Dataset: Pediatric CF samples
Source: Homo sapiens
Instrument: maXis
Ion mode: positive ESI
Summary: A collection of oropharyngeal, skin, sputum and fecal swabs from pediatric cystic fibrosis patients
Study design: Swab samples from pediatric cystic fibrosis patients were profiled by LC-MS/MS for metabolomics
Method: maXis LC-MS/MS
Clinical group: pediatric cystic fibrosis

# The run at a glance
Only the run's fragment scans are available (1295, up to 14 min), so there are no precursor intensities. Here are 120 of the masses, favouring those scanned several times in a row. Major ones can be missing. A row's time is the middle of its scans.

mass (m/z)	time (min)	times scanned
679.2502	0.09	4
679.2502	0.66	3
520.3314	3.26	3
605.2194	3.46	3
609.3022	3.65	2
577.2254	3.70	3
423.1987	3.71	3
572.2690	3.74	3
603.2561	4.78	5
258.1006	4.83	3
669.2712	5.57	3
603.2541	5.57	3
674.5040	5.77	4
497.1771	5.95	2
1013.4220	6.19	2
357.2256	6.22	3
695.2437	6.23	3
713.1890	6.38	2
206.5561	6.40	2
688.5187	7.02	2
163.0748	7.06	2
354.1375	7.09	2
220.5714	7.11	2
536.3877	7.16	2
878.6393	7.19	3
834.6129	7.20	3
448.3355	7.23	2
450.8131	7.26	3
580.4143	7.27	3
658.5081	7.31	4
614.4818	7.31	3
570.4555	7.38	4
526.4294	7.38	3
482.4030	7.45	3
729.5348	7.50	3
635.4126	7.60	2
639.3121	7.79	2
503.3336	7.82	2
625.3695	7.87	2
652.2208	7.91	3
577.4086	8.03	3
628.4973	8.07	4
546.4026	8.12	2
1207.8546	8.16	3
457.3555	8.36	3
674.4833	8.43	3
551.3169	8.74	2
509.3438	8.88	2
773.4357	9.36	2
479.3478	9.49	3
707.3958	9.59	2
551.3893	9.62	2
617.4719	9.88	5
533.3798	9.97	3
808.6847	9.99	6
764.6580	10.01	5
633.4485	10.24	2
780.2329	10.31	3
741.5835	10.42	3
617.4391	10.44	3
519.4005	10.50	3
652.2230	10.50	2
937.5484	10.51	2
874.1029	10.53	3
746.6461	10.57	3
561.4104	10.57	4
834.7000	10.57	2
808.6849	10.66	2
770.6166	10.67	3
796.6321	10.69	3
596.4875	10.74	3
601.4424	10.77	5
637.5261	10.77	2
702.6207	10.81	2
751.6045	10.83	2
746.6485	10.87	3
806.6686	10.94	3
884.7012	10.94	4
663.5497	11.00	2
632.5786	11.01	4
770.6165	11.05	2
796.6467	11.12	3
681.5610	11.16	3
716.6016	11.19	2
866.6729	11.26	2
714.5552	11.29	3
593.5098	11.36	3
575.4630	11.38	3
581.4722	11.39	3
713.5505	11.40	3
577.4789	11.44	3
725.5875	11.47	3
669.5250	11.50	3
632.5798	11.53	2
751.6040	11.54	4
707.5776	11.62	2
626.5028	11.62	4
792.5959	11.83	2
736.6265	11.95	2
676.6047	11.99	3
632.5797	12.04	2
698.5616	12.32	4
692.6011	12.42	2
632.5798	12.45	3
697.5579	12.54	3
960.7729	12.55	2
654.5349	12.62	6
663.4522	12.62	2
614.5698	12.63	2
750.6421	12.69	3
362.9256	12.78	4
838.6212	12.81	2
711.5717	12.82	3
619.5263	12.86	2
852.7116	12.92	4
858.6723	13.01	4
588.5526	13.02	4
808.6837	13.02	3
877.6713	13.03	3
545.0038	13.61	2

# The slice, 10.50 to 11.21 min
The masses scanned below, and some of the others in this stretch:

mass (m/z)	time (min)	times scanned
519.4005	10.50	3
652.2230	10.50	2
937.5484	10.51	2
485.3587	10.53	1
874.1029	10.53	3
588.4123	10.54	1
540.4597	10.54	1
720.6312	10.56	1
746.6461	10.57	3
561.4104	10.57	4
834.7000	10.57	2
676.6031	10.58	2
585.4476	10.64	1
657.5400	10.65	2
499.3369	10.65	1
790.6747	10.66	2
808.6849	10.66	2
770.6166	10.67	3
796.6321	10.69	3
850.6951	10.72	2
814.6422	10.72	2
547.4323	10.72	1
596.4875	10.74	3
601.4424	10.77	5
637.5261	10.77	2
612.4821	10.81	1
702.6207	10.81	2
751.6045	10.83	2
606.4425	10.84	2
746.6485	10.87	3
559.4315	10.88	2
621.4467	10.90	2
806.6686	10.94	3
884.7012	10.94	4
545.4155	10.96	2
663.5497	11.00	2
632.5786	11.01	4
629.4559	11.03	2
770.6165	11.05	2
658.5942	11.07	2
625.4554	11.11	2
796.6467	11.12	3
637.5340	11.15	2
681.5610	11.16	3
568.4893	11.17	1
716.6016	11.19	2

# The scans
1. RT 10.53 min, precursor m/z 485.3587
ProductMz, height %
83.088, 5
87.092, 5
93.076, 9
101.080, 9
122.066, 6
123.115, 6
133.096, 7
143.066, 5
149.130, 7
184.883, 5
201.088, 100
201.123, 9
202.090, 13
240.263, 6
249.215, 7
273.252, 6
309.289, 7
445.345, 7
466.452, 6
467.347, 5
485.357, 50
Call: Likely formula C29H50O4 ([M+Na]+, ion C29H50NaO4+). This ion alone may not settle the call.

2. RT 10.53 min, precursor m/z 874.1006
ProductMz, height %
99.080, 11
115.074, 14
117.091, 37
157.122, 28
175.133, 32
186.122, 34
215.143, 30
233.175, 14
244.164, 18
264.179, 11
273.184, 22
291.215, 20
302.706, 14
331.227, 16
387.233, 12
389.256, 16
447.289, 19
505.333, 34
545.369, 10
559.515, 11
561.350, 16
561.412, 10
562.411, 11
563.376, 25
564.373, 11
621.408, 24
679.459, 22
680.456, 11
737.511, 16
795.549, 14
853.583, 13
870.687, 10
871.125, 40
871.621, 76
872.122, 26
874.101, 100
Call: Small ions: 117.091 C6H13O2+.

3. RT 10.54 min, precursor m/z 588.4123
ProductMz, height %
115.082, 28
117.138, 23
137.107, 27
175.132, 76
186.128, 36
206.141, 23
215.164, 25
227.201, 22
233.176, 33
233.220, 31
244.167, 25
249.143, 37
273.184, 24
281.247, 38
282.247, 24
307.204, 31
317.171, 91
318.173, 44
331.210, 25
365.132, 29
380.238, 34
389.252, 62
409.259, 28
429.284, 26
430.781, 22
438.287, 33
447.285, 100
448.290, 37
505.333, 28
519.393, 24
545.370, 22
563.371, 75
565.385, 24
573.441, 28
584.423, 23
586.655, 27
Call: Small ions: 137.107 C8H13N2+, 117.138 C6H17N2+.

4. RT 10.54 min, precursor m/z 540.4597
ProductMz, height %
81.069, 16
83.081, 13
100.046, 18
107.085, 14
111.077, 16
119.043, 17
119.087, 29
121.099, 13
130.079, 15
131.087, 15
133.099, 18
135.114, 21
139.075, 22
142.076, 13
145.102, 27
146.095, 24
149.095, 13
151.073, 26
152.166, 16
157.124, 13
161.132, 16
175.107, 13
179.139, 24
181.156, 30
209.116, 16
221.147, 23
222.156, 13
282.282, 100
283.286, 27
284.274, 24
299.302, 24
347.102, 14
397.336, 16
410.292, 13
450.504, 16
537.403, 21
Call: Tentative composition C32H62NO5+.

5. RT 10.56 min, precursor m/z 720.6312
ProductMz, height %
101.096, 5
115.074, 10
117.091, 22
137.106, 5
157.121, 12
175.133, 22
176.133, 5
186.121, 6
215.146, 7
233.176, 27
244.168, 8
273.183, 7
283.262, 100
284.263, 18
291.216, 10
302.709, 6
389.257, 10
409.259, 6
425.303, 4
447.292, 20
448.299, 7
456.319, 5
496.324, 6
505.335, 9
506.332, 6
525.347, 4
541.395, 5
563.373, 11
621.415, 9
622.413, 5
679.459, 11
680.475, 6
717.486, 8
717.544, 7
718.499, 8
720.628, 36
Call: Small ions: 117.091 C6H13O2+. Candidate ion formulas, none certain: C41H86NO8+ 0.49.

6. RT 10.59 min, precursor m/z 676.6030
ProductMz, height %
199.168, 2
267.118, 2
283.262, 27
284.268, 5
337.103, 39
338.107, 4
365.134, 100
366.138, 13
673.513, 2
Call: Tentative composition C39H82NO7+.

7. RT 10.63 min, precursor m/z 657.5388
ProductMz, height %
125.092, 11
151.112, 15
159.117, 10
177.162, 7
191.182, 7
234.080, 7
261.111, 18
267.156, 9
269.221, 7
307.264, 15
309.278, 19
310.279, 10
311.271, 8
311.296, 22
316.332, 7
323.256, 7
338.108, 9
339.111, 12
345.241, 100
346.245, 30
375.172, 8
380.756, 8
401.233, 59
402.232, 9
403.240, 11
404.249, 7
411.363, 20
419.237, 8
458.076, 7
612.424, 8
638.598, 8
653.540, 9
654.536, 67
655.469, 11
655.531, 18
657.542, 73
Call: Small ions: 159.117 C12H15+, 151.112 C10H15O+.

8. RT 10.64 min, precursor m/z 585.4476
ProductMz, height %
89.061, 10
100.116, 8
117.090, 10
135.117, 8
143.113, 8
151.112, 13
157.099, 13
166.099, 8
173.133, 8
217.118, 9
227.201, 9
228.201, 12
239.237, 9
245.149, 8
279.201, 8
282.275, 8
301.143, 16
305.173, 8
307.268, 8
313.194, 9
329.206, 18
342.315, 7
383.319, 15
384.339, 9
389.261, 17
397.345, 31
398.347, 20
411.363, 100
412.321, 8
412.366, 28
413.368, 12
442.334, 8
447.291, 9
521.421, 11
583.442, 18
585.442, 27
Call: Small ions: 173.133 C13H17+, 135.117 C10H15+.

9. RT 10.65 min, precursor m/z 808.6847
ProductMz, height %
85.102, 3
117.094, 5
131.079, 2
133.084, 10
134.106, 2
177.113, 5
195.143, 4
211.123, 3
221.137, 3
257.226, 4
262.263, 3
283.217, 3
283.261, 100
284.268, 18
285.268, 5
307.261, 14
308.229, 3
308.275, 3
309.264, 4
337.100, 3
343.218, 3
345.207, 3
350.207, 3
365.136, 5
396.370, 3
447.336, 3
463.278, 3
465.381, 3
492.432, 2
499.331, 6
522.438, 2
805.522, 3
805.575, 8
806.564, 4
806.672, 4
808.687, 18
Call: [M+NH4]+ of C45H90O10; a weak lead is CCCCCCCCCCCCCCCC(=O)OCCOCCOCCOCCOCCOCCOCCOCCOCCCCCCCCCCCCC or something close to it. This scan alone may not settle the call.

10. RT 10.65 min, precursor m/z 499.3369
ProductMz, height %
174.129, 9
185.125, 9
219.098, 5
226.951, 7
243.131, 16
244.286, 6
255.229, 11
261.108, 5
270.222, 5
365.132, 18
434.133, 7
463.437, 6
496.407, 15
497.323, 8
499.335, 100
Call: Tentative composition C29H48NaO5+. This ion alone may not settle the call.

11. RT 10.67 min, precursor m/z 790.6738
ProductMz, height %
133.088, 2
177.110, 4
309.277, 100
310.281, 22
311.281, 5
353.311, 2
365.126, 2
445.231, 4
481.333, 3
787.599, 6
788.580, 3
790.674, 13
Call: Tentative composition C45H92NO9+.
Structure candidates for C45H88O9 [M+NH4]+, most likely first: CCCCCCCCC=CCCCCCCCC(=O)OCCOCCOCCOCCOCCOCCOCCOCCCCCCCCCCCCC (in silico) (0.13); other (0.87)

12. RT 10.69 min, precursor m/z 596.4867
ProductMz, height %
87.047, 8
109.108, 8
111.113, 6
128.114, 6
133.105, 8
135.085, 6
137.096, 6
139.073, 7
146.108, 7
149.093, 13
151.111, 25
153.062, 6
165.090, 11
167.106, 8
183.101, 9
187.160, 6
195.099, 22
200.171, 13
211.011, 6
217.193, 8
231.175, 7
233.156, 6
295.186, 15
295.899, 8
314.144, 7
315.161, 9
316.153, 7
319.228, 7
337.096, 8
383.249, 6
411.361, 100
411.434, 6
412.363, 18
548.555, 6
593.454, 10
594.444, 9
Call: Composition C35H66NO6+; not identified further. This scan alone may not settle the call. Some main peaks are unassigned, so the spectrum may be mixed.

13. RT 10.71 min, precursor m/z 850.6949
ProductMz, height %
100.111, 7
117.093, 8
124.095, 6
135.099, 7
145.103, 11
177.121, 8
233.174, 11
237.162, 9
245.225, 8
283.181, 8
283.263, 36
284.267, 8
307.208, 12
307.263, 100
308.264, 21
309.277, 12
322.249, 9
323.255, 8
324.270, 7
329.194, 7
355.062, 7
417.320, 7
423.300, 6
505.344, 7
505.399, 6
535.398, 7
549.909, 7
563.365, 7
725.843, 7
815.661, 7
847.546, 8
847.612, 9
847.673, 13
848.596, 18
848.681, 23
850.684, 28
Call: Small ions: 100.111 C6H14N+.

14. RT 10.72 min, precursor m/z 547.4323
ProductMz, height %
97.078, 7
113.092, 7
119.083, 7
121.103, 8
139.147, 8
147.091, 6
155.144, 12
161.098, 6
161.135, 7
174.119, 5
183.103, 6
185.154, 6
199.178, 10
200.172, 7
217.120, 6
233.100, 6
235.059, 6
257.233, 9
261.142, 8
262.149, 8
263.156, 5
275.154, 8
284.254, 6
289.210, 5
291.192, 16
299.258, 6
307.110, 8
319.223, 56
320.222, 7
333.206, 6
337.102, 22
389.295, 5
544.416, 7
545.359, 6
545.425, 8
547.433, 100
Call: Tentative composition C32H60NaO5+.

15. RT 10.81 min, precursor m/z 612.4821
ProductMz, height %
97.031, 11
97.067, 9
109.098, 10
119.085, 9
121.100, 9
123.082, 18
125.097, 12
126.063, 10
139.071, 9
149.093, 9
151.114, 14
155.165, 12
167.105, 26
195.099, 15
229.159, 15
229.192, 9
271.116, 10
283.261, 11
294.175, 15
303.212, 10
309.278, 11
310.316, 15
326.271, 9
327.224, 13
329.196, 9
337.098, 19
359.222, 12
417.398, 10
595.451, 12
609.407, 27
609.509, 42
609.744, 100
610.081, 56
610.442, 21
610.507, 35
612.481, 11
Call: Tentative composition C35H66NO7+. Some main peaks are unassigned, so the spectrum may be mixed.

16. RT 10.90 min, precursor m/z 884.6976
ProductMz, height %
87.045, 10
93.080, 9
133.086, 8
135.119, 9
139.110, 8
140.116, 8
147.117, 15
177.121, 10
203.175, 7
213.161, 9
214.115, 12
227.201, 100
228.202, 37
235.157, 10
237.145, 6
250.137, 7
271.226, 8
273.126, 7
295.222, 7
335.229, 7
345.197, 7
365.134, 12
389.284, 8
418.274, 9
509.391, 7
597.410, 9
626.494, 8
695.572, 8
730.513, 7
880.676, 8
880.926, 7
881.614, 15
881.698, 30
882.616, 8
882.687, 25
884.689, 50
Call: Small ions: 147.117 C11H15+, 133.086 C6H13O3+.

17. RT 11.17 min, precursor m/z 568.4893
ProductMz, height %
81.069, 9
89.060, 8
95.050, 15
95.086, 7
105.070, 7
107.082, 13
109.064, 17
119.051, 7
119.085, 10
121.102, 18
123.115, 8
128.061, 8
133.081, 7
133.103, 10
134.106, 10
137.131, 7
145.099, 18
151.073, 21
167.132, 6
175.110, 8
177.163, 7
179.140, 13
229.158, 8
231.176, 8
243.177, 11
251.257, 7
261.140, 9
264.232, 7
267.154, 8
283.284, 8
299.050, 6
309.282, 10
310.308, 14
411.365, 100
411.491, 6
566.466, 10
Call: Small ions: 119.085 C9H11+, 105.070 C8H9+, 95.086 C7H11+, 89.060 C4H9O2+.

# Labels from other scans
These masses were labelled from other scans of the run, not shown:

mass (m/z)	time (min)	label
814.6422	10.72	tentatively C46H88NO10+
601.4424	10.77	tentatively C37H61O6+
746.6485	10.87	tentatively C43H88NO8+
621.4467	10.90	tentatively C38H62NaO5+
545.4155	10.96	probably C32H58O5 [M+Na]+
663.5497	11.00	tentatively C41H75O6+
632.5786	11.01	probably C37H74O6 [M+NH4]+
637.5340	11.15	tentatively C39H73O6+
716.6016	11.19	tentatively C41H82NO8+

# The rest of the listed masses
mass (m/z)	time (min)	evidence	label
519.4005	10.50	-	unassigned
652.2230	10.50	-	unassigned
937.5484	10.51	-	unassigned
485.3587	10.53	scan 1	probably C29H50O4 [M+Na]+
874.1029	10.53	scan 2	unassigned
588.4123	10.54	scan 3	unassigned
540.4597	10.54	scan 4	tentatively C32H62NO5+
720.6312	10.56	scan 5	unassigned
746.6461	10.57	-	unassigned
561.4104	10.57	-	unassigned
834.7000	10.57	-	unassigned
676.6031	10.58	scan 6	tentatively C39H82NO7+
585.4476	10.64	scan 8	unassigned
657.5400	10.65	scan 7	unassigned
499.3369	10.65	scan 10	tentatively C29H48NaO5+
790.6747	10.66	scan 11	tentatively C45H92NO9+
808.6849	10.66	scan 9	tentatively CCCCCCCCCCCCCCCC(=O)OCCOCCOCCOCCOCCOCCOCCOCCOCCCCCCCCCCCCC or an isomer, C45H90O10 [M+NH4]+, usually a lab contaminant
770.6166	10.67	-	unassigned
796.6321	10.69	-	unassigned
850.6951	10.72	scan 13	unassigned
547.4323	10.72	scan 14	tentatively C32H60NaO5+
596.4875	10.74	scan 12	probably C35H66NO6+ (the spectrum may be mixed)
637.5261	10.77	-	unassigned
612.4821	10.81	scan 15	tentatively C35H66NO7+ (the spectrum may be mixed)
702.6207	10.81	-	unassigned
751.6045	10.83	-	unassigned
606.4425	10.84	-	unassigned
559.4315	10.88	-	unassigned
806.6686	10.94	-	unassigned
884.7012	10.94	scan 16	unassigned
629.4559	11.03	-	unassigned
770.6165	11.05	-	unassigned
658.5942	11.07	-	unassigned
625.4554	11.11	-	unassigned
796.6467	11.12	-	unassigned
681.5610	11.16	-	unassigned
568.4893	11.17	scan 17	unassigned